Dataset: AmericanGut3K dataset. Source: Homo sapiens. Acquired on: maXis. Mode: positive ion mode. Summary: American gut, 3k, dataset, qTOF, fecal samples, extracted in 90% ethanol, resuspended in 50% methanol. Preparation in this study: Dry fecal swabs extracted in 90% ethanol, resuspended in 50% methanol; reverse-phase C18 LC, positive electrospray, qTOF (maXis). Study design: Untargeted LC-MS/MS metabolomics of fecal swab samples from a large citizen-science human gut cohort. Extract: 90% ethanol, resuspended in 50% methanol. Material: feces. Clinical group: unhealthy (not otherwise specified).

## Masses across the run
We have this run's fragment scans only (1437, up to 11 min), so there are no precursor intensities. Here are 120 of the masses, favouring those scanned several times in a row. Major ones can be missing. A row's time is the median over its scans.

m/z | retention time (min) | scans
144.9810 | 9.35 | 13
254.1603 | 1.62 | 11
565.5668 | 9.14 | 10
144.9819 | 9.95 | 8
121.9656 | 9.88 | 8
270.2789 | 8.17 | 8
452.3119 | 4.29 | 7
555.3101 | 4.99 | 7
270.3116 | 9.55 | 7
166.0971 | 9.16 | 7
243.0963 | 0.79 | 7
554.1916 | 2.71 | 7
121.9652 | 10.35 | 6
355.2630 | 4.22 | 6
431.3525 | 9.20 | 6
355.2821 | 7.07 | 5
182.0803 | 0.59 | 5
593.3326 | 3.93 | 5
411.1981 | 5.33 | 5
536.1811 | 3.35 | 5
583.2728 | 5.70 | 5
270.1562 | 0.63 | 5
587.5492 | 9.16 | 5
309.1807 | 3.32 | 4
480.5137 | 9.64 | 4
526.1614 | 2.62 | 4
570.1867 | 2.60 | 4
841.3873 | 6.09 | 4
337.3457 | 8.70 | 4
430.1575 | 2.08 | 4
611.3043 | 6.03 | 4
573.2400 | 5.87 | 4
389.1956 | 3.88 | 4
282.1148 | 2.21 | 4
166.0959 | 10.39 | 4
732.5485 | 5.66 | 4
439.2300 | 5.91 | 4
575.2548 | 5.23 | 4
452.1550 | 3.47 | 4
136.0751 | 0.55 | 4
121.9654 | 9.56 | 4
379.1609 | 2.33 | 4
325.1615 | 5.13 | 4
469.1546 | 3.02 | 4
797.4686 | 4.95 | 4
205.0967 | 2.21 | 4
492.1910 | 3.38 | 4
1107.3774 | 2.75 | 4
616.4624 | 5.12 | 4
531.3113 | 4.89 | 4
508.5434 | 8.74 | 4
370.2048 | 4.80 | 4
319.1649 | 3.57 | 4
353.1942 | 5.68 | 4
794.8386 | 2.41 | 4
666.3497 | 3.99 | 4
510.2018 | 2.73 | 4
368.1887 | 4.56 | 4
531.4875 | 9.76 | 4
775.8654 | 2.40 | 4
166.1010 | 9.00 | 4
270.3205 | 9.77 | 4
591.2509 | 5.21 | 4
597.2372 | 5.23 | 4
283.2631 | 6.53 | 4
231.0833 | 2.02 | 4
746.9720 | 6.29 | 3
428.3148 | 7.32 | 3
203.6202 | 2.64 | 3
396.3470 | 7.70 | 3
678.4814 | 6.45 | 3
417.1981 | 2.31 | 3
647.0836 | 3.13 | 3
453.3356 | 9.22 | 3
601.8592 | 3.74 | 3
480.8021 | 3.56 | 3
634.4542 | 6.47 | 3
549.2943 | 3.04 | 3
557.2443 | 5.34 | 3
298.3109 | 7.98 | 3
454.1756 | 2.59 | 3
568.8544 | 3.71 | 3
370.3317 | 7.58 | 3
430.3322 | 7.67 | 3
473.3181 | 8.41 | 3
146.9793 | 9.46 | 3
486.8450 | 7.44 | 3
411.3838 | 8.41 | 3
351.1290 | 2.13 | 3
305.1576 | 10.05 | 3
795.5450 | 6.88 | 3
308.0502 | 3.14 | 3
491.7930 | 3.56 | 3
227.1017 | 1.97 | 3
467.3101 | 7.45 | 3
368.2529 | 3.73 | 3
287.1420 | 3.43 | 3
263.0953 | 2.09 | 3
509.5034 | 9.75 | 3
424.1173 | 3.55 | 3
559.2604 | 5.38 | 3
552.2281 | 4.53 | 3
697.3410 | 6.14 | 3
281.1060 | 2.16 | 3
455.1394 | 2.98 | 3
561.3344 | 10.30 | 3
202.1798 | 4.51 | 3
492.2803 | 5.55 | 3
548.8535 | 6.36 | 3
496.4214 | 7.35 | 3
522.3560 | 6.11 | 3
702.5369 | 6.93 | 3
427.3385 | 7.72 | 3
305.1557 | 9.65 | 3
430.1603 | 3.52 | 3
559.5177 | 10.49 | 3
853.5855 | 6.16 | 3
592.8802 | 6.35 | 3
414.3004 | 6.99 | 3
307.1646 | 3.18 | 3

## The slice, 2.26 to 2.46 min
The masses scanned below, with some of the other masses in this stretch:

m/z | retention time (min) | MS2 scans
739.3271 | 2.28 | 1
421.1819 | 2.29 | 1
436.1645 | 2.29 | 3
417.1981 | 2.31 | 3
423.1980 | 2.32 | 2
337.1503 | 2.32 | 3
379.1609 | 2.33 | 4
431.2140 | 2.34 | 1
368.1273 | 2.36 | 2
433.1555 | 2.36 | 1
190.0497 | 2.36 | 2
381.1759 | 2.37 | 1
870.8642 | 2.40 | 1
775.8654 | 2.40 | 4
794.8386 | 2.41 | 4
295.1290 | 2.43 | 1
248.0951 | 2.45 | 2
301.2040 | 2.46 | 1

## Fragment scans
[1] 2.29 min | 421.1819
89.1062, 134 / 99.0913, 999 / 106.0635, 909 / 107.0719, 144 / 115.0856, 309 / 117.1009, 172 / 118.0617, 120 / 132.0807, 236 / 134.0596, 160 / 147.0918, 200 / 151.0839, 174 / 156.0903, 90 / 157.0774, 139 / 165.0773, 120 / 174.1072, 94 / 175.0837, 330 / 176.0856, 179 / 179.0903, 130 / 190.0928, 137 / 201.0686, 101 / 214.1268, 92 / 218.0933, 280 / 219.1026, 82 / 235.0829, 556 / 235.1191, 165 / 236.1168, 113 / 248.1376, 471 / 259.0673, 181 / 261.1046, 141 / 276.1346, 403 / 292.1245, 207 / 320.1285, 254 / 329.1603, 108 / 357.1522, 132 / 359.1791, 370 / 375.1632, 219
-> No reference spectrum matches. No confident formula. Small ions: 132.0807 C9H10N+, 117.1009 C5H13N2O+, 115.0856 C5H11N2O+, 99.0913 C5H11N2+, 89.1062 C4H13N2+.

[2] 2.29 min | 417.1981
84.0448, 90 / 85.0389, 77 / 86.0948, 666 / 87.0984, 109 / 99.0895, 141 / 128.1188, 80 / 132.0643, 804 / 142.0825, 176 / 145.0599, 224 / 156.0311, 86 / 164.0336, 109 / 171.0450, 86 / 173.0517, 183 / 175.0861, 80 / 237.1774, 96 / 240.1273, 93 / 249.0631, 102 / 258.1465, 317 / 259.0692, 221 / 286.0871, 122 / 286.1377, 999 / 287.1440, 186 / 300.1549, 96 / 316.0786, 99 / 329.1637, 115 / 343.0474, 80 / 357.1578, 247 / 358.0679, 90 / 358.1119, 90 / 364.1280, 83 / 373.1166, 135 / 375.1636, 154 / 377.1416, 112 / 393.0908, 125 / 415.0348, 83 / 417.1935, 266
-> Best ion formula, uncertain: C17H29N4O8+.
Candidates for C17H28N4O8 [M+H]+, with the chance of each: CCC(C)C(NC(=O)C(CC(=O)O)NC(=O)CN)C(=O)N1CC(O)CC1C(=O)O (in silico) (0.21) | none of these (0.79)
Assigned peaks: 84.0448 C4H6NO+ | 85.0389 C3H5N2O+ | 132.0643 C5H10NO3+ | 145.0599 C5H9N2O3+ | 164.0336 C8H6NO3+ | 175.0861 C10H11N2O+ | 286.1377 C12H20N3O5+ | 300.1549 C13H22N3O5+ | 329.1637 C10H25N4O8+ (C7H4 lost) | 375.1636 C15H25N3O8+• | 417.1935 C17H29N4O8+ precursor

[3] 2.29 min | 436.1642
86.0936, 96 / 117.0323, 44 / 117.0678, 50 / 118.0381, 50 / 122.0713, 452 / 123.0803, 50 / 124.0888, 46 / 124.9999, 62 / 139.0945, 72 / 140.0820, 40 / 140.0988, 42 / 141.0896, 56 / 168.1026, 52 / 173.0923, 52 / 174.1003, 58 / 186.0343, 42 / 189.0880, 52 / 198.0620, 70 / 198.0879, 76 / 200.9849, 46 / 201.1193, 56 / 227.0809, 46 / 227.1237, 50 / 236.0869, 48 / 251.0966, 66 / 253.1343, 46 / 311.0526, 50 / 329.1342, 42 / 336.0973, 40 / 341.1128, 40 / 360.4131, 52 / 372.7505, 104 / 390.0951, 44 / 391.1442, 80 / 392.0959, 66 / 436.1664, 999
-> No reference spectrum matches. No confident formula. Small ions: 123.0803 C8H11O+.

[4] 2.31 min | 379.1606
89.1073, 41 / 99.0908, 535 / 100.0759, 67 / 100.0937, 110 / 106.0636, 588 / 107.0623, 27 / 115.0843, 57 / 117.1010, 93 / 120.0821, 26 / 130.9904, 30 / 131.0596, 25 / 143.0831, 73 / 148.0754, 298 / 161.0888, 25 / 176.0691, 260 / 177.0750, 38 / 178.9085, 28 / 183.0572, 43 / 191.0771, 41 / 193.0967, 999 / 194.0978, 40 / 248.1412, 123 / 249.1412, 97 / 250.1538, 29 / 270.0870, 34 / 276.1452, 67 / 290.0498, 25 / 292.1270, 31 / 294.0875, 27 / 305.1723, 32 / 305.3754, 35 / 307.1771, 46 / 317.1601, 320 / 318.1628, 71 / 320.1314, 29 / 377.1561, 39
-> Best ion formula, uncertain: C17H23N4O6+.
Assigned peaks: 89.1073 C4H13N2+ | 99.0908 C5H11N2+ | 100.0759 C5H10NO+ | 117.1010 C5H13N2O+ | 148.0754 C9H10NO+ | 176.0691 C10H10NO2+ | 191.0771 C5H11N4O4+ | 193.0967 C10H13N2O2+ | 317.1601 C16H21N4O3+ (CH2O3 lost)

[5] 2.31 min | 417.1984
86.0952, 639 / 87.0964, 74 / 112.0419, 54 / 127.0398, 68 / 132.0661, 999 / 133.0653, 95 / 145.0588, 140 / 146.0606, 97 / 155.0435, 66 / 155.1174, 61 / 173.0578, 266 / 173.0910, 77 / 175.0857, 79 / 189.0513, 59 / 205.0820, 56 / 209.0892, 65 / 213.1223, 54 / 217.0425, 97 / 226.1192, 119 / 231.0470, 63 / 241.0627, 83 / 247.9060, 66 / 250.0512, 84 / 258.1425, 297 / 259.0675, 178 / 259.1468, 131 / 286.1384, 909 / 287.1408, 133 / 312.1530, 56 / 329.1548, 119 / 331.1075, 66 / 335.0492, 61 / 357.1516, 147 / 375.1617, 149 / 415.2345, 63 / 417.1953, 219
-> C17H29N4O8+; most likely C17H28N4O8 as [M+H]+. No structure assigned.
Candidates for C17H28N4O8 [M+H]+, with the chance of each: CCC(C)C(NC(=O)C(CC(=O)O)NC(=O)CN)C(=O)N1CC(O)CC1C(=O)O (in silico) (0.07) | CC(C)CC(NC(=O)CNC(=O)C(N)CC(=O)O)C(=O)N1CC(O)CC1C(=O)O (in silico) (0.07) | CCC(C)C(NC(=O)CNC(=O)C(N)CC(=O)O)C(=O)N1CC(O)CC1C(=O)O (in silico) (0.04) | none of these (0.82)
Assigned peaks: 86.0952 C5H12N+ | 155.0435 C6H7N2O3+ | 155.1174 C8H15N2O+ | 173.0910 C7H13N2O3+ | 175.0857 C10H11N2O+ | 205.0820 C7H13N2O5+ | 213.1223 C10H17N2O3+ | 258.1425 C11H20N3O4+ | 286.1384 C12H20N3O5+ | 312.1530 C14H22N3O5+ | 329.1548 C14H23N3O6+• | 375.1617 C15H25N3O8+• | 417.1953 C17H29N4O8+ precursor

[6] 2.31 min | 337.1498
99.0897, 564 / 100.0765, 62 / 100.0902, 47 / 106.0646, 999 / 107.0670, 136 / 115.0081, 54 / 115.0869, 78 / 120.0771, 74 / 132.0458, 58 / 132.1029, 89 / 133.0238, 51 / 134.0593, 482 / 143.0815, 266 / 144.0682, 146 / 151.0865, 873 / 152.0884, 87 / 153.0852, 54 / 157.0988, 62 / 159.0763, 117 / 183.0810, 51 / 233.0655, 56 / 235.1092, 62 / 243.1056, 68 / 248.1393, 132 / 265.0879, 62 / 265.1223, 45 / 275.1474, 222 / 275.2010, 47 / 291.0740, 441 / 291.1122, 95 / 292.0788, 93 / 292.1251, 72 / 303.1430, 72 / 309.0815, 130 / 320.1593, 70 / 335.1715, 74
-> Best ion formula, uncertain: C15H21N4O5+.
Assigned peaks: 106.0646 C7H8N+ | 115.0869 C5H11N2O+ | 133.0238 C3H5N2O4+ | 134.0593 C8H8NO+ | 143.0815 C6H11N2O2+ | 144.0682 C9H8N2+• | 151.0865 C8H11N2O+ | 153.0852 C4H13N2O4+ | 159.0763 C6H11N2O3+ | 233.0655 C10H9N4O3+ | 248.1393 C13H18N3O2+ (C2H3NO3 lost) | 275.1474 C14H19N4O2+ (CH2O3 lost)

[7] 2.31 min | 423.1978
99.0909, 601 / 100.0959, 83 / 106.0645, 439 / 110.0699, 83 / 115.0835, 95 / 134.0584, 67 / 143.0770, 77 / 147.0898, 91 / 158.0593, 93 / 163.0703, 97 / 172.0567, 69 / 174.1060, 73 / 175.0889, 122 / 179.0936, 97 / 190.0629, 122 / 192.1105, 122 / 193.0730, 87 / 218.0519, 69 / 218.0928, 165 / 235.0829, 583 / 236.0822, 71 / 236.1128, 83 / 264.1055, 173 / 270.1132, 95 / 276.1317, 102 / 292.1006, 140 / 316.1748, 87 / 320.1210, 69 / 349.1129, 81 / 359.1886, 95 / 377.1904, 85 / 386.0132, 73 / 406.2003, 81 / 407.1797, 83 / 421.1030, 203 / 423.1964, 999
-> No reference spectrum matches. No confident formula. Mass differences fit CH2O2 to 377.1904, C12H20O10 to 99.0909. Small ions: 106.0645 C7H8N+, 99.0909 C5H11N2+.

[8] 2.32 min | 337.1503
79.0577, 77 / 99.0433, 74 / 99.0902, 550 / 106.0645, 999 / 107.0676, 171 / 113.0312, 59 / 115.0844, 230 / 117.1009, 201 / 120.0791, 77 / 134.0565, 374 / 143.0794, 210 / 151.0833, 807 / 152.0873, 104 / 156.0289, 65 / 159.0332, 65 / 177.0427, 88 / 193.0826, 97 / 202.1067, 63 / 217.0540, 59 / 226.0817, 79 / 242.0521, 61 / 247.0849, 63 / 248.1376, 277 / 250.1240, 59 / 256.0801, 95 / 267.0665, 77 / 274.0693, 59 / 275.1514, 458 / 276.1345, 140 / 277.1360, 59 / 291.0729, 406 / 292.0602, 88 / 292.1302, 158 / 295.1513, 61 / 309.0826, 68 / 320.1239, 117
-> Best ion formula, uncertain: C15H21N4O5+.
Assigned peaks: 99.0433 C5H7O2+ | 99.0902 C5H11N2+ | 106.0645 C7H8N+ | 117.1009 C5H13N2O+ | 156.0289 C6H6NO4+ | 202.1067 C9H16NO4+ | 226.0817 C9H12N3O4+ | 248.1376 C13H18N3O2+ (C2H3NO3 lost) | 276.1345 C14H18N3O3+ (CH3NO2 lost) | 320.1239 C15H18N3O5+ (NH3 lost)

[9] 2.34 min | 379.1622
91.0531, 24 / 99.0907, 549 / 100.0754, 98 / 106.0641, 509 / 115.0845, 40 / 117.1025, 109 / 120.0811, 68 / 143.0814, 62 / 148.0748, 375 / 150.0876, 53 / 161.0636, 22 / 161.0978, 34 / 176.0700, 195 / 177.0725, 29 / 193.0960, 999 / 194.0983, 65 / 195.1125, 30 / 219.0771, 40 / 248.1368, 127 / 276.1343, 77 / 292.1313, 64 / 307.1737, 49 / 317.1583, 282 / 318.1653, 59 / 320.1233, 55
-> Best ion formula, uncertain: C17H23N4O6+.
Assigned peaks: 99.0907 C5H11N2+ | 100.0754 C5H10NO+ | 106.0641 C7H8N+ | 117.1025 C5H13N2O+ | 120.0811 C8H10N+ | 143.0814 C6H11N2O2+ | 148.0748 C9H10NO+ | 176.0700 C10H10NO2+ | 193.0960 C10H13N2O2+ | 248.1368 C13H18N3O2+ | 307.1737 C15H23N4O3+ (C2O3 lost) | 317.1583 C16H21N4O3+ (CH2O3 lost) | 320.1233 C15H18N3O5+ (C2H5NO lost)

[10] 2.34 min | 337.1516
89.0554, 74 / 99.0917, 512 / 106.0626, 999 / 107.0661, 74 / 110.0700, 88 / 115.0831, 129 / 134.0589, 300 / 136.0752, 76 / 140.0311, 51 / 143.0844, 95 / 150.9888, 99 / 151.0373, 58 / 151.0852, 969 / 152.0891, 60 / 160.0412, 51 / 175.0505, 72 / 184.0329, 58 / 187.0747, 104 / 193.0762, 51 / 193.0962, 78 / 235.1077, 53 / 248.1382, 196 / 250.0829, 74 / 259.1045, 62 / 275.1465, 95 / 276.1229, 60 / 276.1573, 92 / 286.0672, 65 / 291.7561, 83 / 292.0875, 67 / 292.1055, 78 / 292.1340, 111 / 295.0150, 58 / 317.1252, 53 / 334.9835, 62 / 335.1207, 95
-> Best ion formula, uncertain: C15H21N4O5+.
Assigned peaks: 99.0917 C5H11N2+ | 110.0700 C5H8N3+ | 134.0589 C8H8NO+ | 136.0752 C8H10NO+ | 143.0844 C11H11+ | 151.0852 C8H11N2O+ | 175.0505 C9H7N2O2+ | 187.0747 C12H11O2+ | 193.0762 C13H9N2+ | 193.0962 C10H13N2O2+ | 235.1077 C12H15N2O3+ | 248.1382 C13H18N3O2+ (C2H3NO3 lost)

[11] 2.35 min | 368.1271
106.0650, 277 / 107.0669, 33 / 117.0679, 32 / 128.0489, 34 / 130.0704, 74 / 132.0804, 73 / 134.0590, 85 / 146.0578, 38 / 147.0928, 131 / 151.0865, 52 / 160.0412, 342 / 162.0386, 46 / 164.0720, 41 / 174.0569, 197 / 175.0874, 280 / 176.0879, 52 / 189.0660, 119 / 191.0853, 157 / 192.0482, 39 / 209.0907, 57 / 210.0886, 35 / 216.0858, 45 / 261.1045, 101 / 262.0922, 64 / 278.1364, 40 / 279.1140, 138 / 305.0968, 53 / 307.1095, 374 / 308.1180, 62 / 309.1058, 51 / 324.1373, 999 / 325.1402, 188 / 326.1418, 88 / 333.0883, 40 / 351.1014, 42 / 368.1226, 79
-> [M+H]+ of C16H21N3O5S; a weak lead is CC1(C)SC(C(NC(=O)C(N)c2ccccc2)C(=O)O)NC1C(=O)O or something close to it. Likely class: Carboxylic acids and derivatives.
Assigned peaks: 106.0650 C7H8N+ | 132.0804 C9H10N+ | 134.0590 C8H8NO+ | 151.0865 C8H11N2O+ | 160.0412 C6H10NO2S+ | 162.0386 C5H8NO5+ | 174.0569 C7H12NO2S+ | 189.0660 C10H9N2O2+ | 191.0853 C15H11+ | 209.0907 C10H13N2O3+ | 216.0858 C9H14NO5+ | 261.1045 C14H17N2OS+ | 278.1364 C15H20NO4+ (CH2N2OS lost) | 279.1140 C14H19N2O2S+ (C2H3NO3 lost) | 307.1095 C15H19N2O3S+ (CH3NO2 lost) | 324.1373 C15H22N3O3S+ (CO2 lost) | 333.0883 C16H17N2O4S+ (H2O + NH3 lost) | 351.1014 C16H19N2O5S+ (NH3 lost) | 368.1226 C16H22N3O5S+ precursor

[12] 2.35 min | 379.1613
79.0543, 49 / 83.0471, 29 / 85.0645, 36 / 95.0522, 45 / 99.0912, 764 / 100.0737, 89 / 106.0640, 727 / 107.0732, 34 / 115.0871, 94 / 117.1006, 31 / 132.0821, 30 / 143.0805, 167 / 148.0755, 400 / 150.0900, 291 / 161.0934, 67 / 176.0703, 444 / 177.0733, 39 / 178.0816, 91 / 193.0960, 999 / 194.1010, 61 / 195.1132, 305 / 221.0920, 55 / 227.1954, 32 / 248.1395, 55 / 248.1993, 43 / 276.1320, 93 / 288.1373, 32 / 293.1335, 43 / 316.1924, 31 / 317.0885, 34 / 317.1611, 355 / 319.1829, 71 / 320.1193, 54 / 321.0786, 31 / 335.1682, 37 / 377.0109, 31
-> Best ion formula, uncertain: C17H23N4O6+.
Assigned peaks: 79.0543 C6H7+ | 99.0912 C5H11N2+ | 106.0640 C7H8N+ | 115.0871 C5H11N2O+ | 143.0805 C6H11N2O2+ | 148.0755 C9H10NO+ | 150.0900 C9H12NO+ | 176.0703 C10H10NO2+ | 178.0816 C5H12N3O4+ | 193.0960 C10H13N2O2+ | 221.0920 C11H13N2O3+ | 276.1320 C14H18N3O3+ | 317.1611 C16H21N4O3+ (CH2O3 lost)

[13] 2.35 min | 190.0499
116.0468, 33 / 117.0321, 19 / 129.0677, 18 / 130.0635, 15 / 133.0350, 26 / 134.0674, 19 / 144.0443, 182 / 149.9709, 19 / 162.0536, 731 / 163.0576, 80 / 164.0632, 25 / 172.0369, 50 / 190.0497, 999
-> Likely Kynurenic acid, O=C(O)c1cc(=O)c2ccccc2[nH]1 (C10H7NO3, [M+H]+). Likely class: Quinolines and derivatives.
Candidates for C10H7NO3 [M+H]+, with the chance of each: Kynurenic acid, O=C(O)c1cc(=O)c2ccccc2[nH]1 (0.78) | 8-hydroxy-2-quinolinecarboxylic acid, O=C(O)c1ccc2cccc(O)c2n1 (0.05) | none of these (0.17)
Assigned peaks: 144.0443 C9H6NO+ (CH2O2 lost) | 162.0536 C9H8NO2+ (CO lost) | 190.0497 C10H8NO3+ precursor

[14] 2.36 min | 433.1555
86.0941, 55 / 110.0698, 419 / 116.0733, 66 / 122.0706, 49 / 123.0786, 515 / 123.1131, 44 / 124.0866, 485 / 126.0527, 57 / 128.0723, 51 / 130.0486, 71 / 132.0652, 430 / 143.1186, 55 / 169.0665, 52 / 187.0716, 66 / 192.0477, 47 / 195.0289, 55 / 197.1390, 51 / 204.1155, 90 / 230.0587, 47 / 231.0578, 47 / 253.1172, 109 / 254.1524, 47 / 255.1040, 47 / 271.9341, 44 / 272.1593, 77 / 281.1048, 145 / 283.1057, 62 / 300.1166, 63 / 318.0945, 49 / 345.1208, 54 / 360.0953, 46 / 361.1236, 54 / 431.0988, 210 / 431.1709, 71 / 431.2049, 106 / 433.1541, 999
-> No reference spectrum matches. No confident formula. Small ions: 132.0652 C5H10NO3+, 130.0486 C5H8NO3+.

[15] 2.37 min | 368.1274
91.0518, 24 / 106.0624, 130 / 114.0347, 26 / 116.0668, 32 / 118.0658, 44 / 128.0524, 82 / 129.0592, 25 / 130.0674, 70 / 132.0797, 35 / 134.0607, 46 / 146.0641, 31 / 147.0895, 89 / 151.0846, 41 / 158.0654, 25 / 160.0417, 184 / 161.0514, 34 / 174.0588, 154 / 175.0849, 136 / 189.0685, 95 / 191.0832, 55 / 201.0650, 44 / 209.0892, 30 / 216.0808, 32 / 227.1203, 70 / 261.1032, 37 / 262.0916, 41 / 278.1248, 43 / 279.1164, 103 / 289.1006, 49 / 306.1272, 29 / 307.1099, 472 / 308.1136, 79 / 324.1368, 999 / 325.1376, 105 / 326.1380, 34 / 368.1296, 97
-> [M+H]+ of C16H21N3O5S; a weak lead is CC1(C)SC(C(NC(=O)C(N)c2ccccc2)C(=O)O)NC1C(=O)O or something close to it. Likely class: Carboxylic acids and derivatives.
Assigned peaks: 128.0524 C6H10NS+ | 130.0674 C6H12NS+ | 160.0417 C6H10NO2S+ | 175.0849 C10H11N2O+ | 191.0832 C7H15N2O2S+ | 201.0650 C11H9N2O2+ | 227.1203 C11H19N2OS+ | 279.1164 C14H19N2O2S+ (C2H3NO3 lost) | 289.1006 C15H17N2O2S+ (CH5NO3 lost) | 307.1099 C15H19N2O3S+ (CH3NO2 lost) | 324.1368 C15H22N3O3S+ (CO2 lost) | 368.1296 C16H22N3O5S+ precursor

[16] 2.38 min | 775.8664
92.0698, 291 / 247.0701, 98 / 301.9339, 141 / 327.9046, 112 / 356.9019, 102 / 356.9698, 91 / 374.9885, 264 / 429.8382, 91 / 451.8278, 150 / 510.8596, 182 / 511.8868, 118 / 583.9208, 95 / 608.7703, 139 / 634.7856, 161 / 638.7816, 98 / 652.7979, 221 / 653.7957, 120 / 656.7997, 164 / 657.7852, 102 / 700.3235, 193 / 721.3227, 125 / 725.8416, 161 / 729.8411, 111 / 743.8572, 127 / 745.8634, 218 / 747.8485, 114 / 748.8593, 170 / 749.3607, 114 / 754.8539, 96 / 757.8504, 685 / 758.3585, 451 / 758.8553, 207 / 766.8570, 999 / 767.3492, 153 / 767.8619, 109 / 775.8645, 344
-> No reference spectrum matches. No confident formula. Mass differences fit H2O to 757.8504. Small ions: 92.0698 C3H10NO2+.

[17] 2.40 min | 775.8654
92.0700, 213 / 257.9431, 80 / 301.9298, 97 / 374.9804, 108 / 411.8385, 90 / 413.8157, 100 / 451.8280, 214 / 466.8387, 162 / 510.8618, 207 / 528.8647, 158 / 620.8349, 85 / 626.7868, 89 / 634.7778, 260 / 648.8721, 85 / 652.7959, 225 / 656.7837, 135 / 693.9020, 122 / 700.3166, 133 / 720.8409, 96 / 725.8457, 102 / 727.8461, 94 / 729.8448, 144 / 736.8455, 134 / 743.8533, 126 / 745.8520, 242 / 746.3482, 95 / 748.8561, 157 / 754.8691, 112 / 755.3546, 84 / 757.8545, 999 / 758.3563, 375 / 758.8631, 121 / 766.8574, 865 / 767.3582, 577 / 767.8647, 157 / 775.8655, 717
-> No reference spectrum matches. No confident formula. Mass differences fit H2O to 757.8545, CH2O to 745.8520. Small ions: 92.0700 C3H10NO2+.

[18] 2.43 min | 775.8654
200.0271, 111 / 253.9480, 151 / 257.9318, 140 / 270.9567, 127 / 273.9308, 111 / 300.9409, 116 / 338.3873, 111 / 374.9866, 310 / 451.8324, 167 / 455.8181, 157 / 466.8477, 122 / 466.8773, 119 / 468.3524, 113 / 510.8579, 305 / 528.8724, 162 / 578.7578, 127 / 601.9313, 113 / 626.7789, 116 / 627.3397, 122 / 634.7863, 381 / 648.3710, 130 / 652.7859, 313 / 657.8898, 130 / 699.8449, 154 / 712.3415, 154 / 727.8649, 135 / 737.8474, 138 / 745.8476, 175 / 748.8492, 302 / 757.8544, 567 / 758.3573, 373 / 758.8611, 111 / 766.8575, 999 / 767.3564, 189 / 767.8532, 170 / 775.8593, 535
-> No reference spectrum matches. No confident formula. Mass differences fit H2O to 757.8544, HCN to 748.8492.

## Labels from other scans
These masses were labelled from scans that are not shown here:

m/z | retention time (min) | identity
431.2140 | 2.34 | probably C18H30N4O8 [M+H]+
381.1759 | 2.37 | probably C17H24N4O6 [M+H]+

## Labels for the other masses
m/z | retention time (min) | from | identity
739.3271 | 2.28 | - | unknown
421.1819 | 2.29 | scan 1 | unknown
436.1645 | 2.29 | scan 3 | unknown
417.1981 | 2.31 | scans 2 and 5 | probably C17H28N4O8 [M+H]+
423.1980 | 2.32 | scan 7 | unknown
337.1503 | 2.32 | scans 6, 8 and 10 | tentatively C15H21N4O5+
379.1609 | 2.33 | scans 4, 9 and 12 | tentatively C17H23N4O6+
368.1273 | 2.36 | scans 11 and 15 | tentatively CC1(C)SC(C(NC(=O)C(N)c2ccccc2)C(=O)O)NC1C(=O)O or an isomer, C16H21N3O5S [M+H]+
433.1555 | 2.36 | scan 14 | unknown
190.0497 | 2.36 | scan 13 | likely Kynurenic acid, C10H7NO3 [M+H]+
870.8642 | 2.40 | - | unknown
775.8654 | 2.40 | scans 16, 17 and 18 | unknown
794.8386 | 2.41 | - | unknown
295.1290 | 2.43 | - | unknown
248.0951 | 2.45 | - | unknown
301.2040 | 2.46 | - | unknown